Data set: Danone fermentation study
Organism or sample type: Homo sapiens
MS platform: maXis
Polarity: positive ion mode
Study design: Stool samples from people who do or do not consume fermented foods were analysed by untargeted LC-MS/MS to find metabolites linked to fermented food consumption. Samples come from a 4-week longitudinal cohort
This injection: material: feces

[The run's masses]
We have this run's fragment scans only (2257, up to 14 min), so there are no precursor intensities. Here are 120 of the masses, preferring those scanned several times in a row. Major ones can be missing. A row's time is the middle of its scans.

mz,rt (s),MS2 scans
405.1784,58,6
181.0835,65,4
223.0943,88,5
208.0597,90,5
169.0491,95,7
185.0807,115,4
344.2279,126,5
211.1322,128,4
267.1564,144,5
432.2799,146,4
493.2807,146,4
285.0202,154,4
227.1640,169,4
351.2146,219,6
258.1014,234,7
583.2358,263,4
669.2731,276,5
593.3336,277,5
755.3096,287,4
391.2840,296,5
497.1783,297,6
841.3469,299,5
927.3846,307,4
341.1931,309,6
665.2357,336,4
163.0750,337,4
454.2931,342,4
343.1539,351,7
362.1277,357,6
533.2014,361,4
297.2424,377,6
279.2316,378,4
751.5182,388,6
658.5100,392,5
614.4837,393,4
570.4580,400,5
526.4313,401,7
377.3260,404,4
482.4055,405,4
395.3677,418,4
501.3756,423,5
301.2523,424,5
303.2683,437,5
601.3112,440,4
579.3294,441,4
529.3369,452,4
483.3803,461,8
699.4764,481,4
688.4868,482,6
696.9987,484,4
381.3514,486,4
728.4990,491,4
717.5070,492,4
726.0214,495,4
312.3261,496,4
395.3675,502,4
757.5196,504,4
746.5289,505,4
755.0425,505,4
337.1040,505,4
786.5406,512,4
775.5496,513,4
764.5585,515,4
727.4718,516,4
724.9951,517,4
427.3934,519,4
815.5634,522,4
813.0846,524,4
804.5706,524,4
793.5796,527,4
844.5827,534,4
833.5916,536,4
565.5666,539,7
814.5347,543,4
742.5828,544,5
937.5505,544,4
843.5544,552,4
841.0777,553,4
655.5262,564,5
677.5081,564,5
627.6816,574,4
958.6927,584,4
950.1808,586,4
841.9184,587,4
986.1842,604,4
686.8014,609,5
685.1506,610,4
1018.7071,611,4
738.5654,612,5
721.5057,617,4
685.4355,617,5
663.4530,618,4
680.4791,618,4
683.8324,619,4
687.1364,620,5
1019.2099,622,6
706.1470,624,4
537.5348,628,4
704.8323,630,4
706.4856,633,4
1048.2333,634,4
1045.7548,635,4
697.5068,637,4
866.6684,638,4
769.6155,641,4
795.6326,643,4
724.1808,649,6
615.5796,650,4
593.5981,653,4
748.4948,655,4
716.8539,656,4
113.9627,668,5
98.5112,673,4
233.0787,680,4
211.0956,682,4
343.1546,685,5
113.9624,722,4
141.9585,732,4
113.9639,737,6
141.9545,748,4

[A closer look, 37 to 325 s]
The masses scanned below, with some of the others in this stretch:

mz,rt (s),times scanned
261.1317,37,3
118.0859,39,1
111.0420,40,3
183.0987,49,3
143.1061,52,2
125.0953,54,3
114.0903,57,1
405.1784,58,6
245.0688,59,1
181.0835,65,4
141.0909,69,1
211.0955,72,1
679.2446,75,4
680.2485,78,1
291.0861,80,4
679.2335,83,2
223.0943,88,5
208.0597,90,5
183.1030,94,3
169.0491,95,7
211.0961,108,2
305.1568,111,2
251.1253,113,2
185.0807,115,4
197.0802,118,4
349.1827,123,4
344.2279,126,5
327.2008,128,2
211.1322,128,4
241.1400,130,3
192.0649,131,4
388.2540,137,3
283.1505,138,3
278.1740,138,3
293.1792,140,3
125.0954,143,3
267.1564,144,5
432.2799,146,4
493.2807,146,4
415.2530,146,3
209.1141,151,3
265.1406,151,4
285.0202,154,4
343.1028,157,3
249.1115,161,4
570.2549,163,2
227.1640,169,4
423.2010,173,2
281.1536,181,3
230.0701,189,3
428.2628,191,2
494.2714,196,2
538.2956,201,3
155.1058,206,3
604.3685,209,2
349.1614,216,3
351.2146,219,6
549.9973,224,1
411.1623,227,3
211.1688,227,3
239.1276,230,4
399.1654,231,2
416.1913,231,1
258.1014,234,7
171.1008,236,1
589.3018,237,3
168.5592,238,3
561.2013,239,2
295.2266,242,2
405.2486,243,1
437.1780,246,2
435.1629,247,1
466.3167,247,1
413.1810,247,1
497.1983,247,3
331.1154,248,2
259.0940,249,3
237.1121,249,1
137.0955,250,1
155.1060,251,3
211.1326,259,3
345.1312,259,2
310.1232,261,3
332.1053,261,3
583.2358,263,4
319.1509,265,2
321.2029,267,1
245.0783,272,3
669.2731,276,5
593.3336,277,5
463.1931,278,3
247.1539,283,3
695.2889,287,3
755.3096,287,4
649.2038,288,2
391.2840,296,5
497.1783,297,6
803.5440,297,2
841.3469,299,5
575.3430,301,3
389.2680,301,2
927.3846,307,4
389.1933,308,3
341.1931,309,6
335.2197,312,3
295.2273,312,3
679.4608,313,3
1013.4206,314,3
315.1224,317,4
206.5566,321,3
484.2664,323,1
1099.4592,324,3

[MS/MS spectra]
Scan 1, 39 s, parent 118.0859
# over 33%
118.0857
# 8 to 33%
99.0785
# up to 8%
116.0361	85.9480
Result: Best ion formula, uncertain: C5H12NO2+.

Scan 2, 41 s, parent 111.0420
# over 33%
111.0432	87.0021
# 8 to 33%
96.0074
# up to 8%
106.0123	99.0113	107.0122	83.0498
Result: Unassigned.

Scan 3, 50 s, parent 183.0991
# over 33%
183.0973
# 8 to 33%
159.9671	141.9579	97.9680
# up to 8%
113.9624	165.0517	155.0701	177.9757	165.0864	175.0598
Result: Reads as inorganic or metal-containing ion. Estimated probability 0.80.

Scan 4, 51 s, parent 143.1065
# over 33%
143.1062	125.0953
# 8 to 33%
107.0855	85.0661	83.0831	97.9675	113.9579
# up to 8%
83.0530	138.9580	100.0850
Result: C8H15O2+; most likely C8H14O2 as [M+H]+. No structure assigned. A better scan would help confirm this. Estimated probability 0.74.
Peak assignments: 107.0855 C8H11+ (2 H2O lost); 125.0953 C8H13O+ (H2O lost); 143.1062 precursor

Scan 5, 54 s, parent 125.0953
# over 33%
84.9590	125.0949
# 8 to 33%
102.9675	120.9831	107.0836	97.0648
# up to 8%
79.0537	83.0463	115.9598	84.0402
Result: Comes out with scan 4, and together they fit one molecule, C8H14O2, as [M+H]+ there and [M+H-H2O]+ here. That would make the ion C8H13O+.

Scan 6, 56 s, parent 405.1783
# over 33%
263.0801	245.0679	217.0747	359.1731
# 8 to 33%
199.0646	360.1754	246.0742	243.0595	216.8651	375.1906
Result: Best ion formula, uncertain: C24H25N2O4+. A better scan would help confirm this. Estimated probability 0.66.
Peak assignments: 217.0747 C15H9N2+ (C9H16O4 lost); 245.0679 C13H11NO4+•; 263.0801 C16H11N2O2+ (C8H14O2 lost)

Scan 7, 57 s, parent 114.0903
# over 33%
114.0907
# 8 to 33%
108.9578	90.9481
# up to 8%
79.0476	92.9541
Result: Reads as inorganic or metal-containing ion. A better scan would help confirm this. Estimated probability 0.78.

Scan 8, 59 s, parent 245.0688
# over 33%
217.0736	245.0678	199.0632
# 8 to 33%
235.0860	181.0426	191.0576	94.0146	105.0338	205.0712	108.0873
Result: Reads as metal adduct ion. A better scan would help confirm this. Estimated probability 0.83.

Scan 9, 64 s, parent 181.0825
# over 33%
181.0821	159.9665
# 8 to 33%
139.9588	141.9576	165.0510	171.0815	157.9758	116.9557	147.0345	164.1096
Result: Reads as inorganic or metal-containing ion. A better scan would help confirm this. Estimated probability 0.64.

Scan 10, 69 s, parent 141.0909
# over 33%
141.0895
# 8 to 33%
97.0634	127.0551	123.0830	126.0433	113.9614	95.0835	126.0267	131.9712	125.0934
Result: Best ion formula, uncertain: C8H13O2+.

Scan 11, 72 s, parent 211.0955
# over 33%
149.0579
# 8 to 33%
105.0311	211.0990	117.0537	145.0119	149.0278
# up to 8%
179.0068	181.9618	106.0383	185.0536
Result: Ion formula C11H15O4+; adduct and structure open. A better scan would help confirm this. Much of the strong signal is not assigned to this ion.

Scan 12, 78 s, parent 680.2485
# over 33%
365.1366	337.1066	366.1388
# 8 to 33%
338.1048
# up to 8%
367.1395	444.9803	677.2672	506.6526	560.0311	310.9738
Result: Best ion formula, uncertain: C35H35N8O5S+. What was isolated is the M+1 isotope of that ion. Estimated probability 0.70.

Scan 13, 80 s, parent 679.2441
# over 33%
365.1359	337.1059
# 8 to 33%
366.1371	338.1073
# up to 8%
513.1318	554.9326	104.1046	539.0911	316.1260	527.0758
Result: C35H35N8O5S+; most likely C35H34N8O5S as [M+H]+. No structure assigned. A better scan would help confirm this. Estimated probability 0.76.
Ranked candidates for C35H34N8O5S [M+H]+: 22% [C-]#[N+]C(=Cc1cc2c(s1)-c1ccc(N(C)CCOC(=O)NCc3ccc(COc4nc(N)nc5nc[nH]c45)cc3)cc1C2(C)C)C(=O)OC; 8% COC(=O)C(C#N)=Cc1cc2c(s1)-c1ccc(N(C)CCOC(=O)NCc3ccc(COc4nc(N)nc5nc[nH]c45)cc3)cc1C2(C)C; 70% none of these

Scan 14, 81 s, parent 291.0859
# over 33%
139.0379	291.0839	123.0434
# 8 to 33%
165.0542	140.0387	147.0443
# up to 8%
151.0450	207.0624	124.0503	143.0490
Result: C15H15O6+; most likely C15H14O6 as [M+H]+. No structure assigned. A better scan would help confirm this. Estimated probability 0.84.
Peak assignments: 123.0434 C7H7O2+ (C8H8O4 lost); 139.0379 C7H7O3+ (C8H8O3 lost); 143.0490 C10H7O+ (C5H8O5 lost); 147.0443 C9H7O2+ (C6H8O4 lost); 165.0542 C9H9O3+ (C6H6O3 lost); 291.0839 precursor
Ranked candidates for C15H14O6 [M+H]+: 32% epicatechin, Oc1cc(O)c2c(c1)OC(c1ccc(O)c(O)c1)C(O)C2; 68% none of these

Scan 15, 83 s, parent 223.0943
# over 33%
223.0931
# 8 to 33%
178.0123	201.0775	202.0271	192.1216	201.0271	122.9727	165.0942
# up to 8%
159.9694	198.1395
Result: Best ion formula, uncertain: C10H16NaO4+. A better scan would help confirm this.

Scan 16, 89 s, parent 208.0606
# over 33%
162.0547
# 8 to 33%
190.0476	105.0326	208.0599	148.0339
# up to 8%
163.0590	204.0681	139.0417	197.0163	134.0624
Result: C10H10NO4+; most likely C10H9NO4 as [M+H]+. No structure assigned. A better scan would help confirm this. Estimated probability 0.88.
Peak assignments: 105.0326 C7H5O+ (C3H5NO3 lost); 162.0547 C9H8NO2+ (CH2O2 lost); 208.0599 precursor

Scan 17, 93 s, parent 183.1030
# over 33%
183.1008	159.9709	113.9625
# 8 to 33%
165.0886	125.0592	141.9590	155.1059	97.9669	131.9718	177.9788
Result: Reads as inorganic or metal-containing ion. A better scan would help confirm this. Estimated probability 0.78.

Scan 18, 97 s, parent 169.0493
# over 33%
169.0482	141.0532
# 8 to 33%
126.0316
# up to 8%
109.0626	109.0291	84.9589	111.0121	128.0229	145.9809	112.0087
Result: C8H9O4+; most likely C8H8O4 as [M+H]+. No structure assigned.

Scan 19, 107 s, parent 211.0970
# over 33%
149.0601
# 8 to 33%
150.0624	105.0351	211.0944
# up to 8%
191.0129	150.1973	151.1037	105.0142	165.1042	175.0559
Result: Tentatively 2-(2-Hydroxyethoxy)ethyl benzoate, O=C(OCCOCCO)c1ccccc1 (C11H14O4, [M+H]+). Estimated probability 0.68. Likely class: Benzene and substituted derivatives. A better scan would help confirm this.
Peak assignments: 149.0601 C9H9O2+ (C2H6O2 lost); 211.0944 precursor
Ranked candidates for C11H14O4 [M+H]+: 68% 2-(2-Hydroxyethoxy)ethyl benzoate, O=C(OCCOCCO)c1ccccc1; 32% none of these

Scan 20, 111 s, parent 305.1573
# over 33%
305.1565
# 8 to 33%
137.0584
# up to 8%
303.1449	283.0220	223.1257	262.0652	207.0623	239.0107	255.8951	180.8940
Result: Best ion formula, uncertain: C12H26NaO7+. Another ion of the same compound would help confirm this.

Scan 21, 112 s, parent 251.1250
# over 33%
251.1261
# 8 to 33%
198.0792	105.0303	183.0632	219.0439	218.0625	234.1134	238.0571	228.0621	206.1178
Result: Best ion formula, uncertain: C12H20NaO4+.

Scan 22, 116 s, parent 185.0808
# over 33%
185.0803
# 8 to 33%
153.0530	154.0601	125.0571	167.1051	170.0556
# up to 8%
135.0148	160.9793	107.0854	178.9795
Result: C9H13O4+; most likely C9H12O4 as [M+H]+. No structure assigned.

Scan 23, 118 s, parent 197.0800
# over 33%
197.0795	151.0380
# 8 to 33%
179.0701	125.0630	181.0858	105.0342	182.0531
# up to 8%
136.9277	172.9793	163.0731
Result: C10H13O4+; most likely C10H12O4 as [M+H]+. No structure assigned. Estimated probability 0.73.
Peak assignments: 105.0342 C7H5O+ (C3H8O3 lost); 151.0380 C8H7O3+ (C2H6O lost); 179.0701 C10H11O3+ (H2O lost); 197.0795 precursor

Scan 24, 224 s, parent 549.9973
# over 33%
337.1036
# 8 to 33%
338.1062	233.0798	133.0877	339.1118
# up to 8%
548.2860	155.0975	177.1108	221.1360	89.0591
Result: Low-mass fragments fit 89.0591 C4H9O2+.

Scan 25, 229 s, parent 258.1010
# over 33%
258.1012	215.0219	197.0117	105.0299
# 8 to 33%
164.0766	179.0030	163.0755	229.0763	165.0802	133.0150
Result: Reads as calcium adduct ion (CaC10H20NO4+). Estimated probability 0.52.

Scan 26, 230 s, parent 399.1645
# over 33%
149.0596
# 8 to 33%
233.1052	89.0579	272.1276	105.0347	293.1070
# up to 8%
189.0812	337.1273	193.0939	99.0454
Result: Best ion formula, uncertain: C19H27O9+. A better scan would help confirm this. Estimated probability 0.81.
Peak assignments: 149.0596 C9H9O2+; 337.1273 C17H21O7+ (C2H6O2 lost)

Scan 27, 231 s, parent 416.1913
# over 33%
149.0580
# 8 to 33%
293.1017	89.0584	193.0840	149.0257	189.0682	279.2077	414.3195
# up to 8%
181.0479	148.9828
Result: Best ion formula, uncertain: C20H26N5O5+. A better scan would help confirm this. Estimated probability 0.82.
Peak assignments: 149.0580 C7H7N3O+•; 193.0840 C9H11N3O2+•

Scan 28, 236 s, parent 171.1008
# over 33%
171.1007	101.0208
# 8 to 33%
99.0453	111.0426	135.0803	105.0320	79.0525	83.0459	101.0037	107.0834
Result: Ion formula C9H15O3+; adduct and structure open. A better scan would help confirm this.

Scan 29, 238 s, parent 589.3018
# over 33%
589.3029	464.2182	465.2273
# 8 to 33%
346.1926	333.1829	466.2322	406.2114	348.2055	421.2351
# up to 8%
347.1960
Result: C33H41N4O6+; most likely C33H40N4O6 as [M+H]+. No structure assigned. Estimated probability 0.83. Likely class: Tetrapyrroles and derivatives.
Peak assignments: 346.1926 C24H26O2+•; 348.2055 C22H26N3O+; 406.2114 C24H28N3O3+ (C9H13NO3 lost); 464.2182 C26H30N3O5+ (C7H11NO lost); 465.2273 C28H33O6+ (C5H8N4 lost); 589.3029 precursor
Ranked candidates for C33H40N4O6 [M+H]+: 10% CC=C1C(=CC2=NC(=Cc3[nH]c(CC4NC(=O)C(CC)=C4C)c(C)c3CCC(=O)O)C(CCC(=O)O)=C2C)NC(=O)C1C (in silico); 90% none of these

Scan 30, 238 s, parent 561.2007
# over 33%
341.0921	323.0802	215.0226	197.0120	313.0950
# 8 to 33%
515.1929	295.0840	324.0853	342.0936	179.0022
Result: Best ion formula, uncertain: C29H29F4N2O5+. A better scan would help confirm this. Estimated probability 0.74.
Peak assignments: 179.0022 C5H3F2NO4+•; 215.0226 C8H6FNO5+•; 341.0921 C18H14FN2O4+; 515.1929 C28H27F4N2O3+ (CH2O2 lost)

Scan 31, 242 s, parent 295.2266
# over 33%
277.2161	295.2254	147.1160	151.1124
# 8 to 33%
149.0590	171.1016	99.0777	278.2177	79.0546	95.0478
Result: Ion formula C18H31O3+; adduct and structure open.

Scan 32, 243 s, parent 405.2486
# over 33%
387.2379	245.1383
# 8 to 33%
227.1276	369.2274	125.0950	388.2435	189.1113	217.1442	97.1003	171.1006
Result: Best ion formula, uncertain: C20H37O8+.
Peak assignments: 97.1003 C7H13+; 125.0950 C8H13O+; 171.1006 C9H15O3+; 189.1113 C9H17O4+; 217.1442 C11H21O4+ (C9H16O4 lost); 227.1276 C12H19O4+ (C8H18O4 lost); 245.1383 C12H21O5+ (C8H16O3 lost); 369.2274 C20H33O6+ (2 H2O lost); 387.2379 C20H35O7+ (H2O lost)

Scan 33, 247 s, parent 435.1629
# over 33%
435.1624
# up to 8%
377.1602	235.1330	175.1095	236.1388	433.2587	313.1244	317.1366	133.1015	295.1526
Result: Best ion formula, uncertain: C20H28NaO9+. A better scan would help confirm this. Estimated probability 0.79.
Peak assignments: 133.1015 C10H13+; 175.1095 C10H16NaO+; 235.1330 C14H19O3+; 295.1526 C16H23O5+ (C4H5NaO4 lost); 313.1244 C13H22NaO7+ (C7H6O2 lost); 377.1602 C20H25O7+; 435.1624 precursor

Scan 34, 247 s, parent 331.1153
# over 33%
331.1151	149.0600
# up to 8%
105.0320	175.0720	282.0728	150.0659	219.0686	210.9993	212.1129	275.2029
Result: Best ion formula, uncertain: C16H20NaO6+. Estimated probability 0.64.
Peak assignments: 149.0600 C9H9O2+ (C7H11NaO4 lost); 175.0720 C9H12NaO2+ (C7H8O4 lost); 331.1151 precursor

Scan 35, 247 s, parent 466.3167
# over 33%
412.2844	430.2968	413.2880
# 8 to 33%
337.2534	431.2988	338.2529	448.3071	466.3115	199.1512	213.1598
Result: Ion formula C26H44NO6+; adduct and structure open. A better scan would help confirm this. Estimated probability 0.98.
Peak assignments: 337.2534 C24H33O+; 338.2529 C16H36NO6+ (C10H8 lost); 412.2844 C26H38NO3+ (3 H2O lost); 448.3071 C26H42NO5+ (H2O lost)
Ranked candidates for C26H43NO6 [M+H]+: 7% CC(CCC(=O)NCC(=O)O)C1CCC2C3(O)CCC4CC(O)CCC4(C)C3CC(O)C12C; 4% glycohyocholic acid, CC(CCC(=O)NCC(=O)O)C1CCC2C3C(O)C(O)C4CC(O)CCC4(C)C3CCC12C; 3% glycocholic acid, CC(CCC(=O)NCC(=O)O)C1CCC2C3C(O)CC4CC(O)CCC4(C)C3CC(O)C12C; 86% none of these

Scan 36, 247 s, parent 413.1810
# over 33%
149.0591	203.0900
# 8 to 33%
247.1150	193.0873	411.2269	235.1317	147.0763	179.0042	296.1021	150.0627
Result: Best ion formula, uncertain: C21H25N4O5+. A better scan would help confirm this. Estimated probability 0.79.
Peak assignments: 147.0763 C5H11N2O3+; 149.0591 C9H9O2+; 235.1317 C14H19O3+ (C7H6N4O2 lost); 296.1021 C16H14N3O3+ (C5H11NO2 lost)

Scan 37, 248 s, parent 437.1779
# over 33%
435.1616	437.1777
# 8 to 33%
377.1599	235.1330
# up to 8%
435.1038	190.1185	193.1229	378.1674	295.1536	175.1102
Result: C20H30NaO9+; most likely C20H30O9 as [M+Na]+. No structure assigned.

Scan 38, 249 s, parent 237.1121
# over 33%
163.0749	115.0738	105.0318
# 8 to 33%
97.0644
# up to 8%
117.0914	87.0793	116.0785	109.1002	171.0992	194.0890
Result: C13H17O4+; most likely C13H16O4 as [M+H]+. No structure assigned. Estimated probability 0.89. Likely class: Benzene and substituted derivatives. A better scan would help confirm this.
Peak assignments: 97.0644 C6H9O+ (C7H8O3 lost); 109.1002 C8H13+ (C5H4O4 lost); 117.0914 C6H13O2+ (C7H4O2 lost); 163.0749 C10H11O2+ (C3H6O2 lost)

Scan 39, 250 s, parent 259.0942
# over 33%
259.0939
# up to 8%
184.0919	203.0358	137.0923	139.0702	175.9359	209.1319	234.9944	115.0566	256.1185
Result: Elutes with scan 38, and together they fit one molecule, C13H16O4, as [M+H]+ there and [M+Na]+ here. So this ion is probably C13H16NaO4+.

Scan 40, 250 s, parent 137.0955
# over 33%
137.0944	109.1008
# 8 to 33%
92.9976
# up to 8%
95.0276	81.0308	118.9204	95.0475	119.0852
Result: Best ion formula, uncertain: C9H13O+. Estimated probability 0.73.
Peak assignments: 109.1008 C8H13+ (CO lost); 119.0852 C9H11+ (H2O lost); 137.0944 precursor

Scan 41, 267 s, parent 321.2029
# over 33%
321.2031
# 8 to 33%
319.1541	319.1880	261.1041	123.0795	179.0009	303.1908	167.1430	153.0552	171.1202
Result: Low-mass fragments fit 167.1430 C11H19O+.

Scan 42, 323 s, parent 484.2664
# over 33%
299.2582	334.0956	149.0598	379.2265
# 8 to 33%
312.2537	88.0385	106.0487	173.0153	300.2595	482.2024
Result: Tentatively the lipid LPS 15:0 (C21H42NO9P, [M+H]+).

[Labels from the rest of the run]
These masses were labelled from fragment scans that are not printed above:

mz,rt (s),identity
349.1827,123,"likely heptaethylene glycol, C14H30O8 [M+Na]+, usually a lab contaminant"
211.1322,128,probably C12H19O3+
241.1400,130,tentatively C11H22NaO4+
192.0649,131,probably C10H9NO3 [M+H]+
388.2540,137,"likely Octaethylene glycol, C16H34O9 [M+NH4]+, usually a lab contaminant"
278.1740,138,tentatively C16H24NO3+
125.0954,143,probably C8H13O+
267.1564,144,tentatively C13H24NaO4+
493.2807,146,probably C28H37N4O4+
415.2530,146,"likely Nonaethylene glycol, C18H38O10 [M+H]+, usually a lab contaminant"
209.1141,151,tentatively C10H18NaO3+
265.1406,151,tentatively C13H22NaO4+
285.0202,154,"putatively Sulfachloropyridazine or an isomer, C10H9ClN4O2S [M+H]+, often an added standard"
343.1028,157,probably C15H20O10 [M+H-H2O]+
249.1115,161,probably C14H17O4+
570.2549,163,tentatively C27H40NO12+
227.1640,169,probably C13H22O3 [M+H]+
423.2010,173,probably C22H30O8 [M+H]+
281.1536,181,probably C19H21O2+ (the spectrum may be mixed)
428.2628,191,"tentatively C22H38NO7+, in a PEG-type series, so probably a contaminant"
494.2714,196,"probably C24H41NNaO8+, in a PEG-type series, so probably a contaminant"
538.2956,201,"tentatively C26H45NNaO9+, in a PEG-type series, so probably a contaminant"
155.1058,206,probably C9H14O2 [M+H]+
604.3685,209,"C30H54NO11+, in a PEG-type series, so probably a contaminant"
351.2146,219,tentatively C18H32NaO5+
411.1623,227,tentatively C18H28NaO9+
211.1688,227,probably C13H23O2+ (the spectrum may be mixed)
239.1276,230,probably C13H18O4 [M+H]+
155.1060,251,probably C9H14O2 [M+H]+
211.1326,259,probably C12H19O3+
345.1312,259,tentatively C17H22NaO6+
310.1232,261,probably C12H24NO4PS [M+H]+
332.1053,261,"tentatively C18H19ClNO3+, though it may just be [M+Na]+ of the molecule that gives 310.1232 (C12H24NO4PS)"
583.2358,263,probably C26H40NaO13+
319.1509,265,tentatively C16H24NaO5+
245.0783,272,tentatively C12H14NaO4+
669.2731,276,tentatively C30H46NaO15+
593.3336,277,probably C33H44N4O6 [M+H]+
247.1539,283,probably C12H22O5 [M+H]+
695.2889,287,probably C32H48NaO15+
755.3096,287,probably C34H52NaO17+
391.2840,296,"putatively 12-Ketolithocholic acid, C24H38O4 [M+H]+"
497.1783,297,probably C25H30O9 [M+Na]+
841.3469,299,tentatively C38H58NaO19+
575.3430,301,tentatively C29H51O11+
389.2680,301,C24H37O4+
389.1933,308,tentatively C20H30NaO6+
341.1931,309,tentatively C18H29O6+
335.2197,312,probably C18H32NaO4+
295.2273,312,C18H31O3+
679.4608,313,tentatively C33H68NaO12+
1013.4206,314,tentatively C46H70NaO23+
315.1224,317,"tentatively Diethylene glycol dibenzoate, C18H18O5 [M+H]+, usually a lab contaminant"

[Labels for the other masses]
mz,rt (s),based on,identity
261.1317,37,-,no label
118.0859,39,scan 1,tentatively C5H12NO2+
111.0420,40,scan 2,no label
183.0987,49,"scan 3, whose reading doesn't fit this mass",no label
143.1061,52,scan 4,probably C8H14O2 [M+H]+
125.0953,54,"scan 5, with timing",probably [M+H-H2O]+ of the molecule that gives 143.1061 (C8H14O2)
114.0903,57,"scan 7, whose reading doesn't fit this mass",no label
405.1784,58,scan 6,tentatively C24H25N2O4+
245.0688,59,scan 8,probably a metal adduct ion
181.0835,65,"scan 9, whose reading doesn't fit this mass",no label
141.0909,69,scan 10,tentatively C8H13O2+
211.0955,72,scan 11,probably C11H15O4+ (the spectrum may be mixed)
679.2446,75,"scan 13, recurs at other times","probably C35H34N8O5S [M+H]+ (perhaps background, or a peak's tail)"
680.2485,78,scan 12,perhaps an isotope peak of C35H35N8O5S+
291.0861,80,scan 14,probably C15H14O6 [M+H]+
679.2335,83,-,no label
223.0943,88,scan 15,tentatively C10H16NaO4+
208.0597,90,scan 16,probably C10H9NO4 [M+H]+
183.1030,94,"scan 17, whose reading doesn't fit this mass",no label
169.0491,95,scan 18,probably C8H8O4 [M+H]+
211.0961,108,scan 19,"tentatively 2-(2-Hydroxyethoxy)ethyl benzoate, C11H14O4 [M+H]+, usually a lab contaminant"
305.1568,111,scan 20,tentatively C12H26NaO7+
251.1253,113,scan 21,tentatively C12H20NaO4+
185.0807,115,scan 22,probably C9H12O4 [M+H]+
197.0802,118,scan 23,probably C10H12O4 [M+H]+
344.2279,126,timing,"probably [M+NH4]+ of the molecule that gives 349.1827 (likely heptaethylene glycol), usually a lab contaminant"
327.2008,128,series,"likely a PEG-type polymer or detergent, one of a series with steps of C2H4O"
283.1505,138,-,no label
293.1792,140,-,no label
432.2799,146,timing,"probably [M+NH4]+ of the molecule that gives 415.2530 (likely Nonaethylene glycol), usually a lab contaminant"
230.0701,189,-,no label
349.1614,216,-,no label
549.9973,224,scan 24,no label
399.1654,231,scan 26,tentatively C19H27O9+
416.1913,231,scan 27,tentatively C20H26N5O5+
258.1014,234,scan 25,probably a calcium adduct ion
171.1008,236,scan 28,probably C9H15O3+
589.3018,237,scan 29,probably C33H40N4O6 [M+H]+
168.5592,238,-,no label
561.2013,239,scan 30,tentatively C29H29F4N2O5+
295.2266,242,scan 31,probably C18H31O3+
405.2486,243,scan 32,tentatively C20H37O8+
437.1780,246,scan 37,probably C20H30O9 [M+Na]+
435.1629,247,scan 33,tentatively C20H28NaO9+
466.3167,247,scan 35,probably C26H44NO6+
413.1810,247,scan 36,tentatively C21H25N4O5+
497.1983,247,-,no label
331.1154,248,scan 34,tentatively C16H20NaO6+
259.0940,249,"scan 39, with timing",probably [M+Na]+ of the molecule that gives 237.1121 (C13H16O4)
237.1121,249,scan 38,probably C13H16O4 [M+H]+
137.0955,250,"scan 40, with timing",probably [M+H-H2O]+ of the molecule that gives 155.1060 (C9H14O2)
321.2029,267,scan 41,no label
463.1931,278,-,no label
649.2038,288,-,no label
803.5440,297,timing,probably [2M+Na]+ of the molecule that gives 391.2840 (putatively 12-Ketolithocholic acid)
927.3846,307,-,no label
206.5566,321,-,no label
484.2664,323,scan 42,"tentatively LPS 15:0, C21H42NO9P [M+H]+"
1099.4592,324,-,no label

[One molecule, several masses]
- At 52 s, 2 masses probably come from one molecule, C8H14O2: 143.1061 [M+H]+ and 125.0953 [M+H-H2O]+.
- At 123 s, 2 masses probably come from one molecule, likely heptaethylene glycol (C14H30O8), usually a lab contaminant: 349.1827 [M+Na]+ and 344.2279 [M+NH4]+.
- At 146 s, 2 masses probably come from one molecule, likely Nonaethylene glycol (C18H38O10), usually a lab contaminant: 415.2530 [M+H]+ and 432.2799 [M+NH4]+.
- At 249 s, 2 masses probably come from one molecule, C13H16O4: 237.1121 [M+H]+ and 259.0940 [M+Na]+.
- At 251 s, 2 masses probably come from one molecule, C9H14O2: 155.1060 [M+H]+ and 137.0955 [M+H-H2O]+.
- At 296 s, 2 masses probably come from one molecule, putatively 12-Ketolithocholic acid (C24H38O4): 391.2840 [M+H]+ and 803.5440 [2M+Na]+.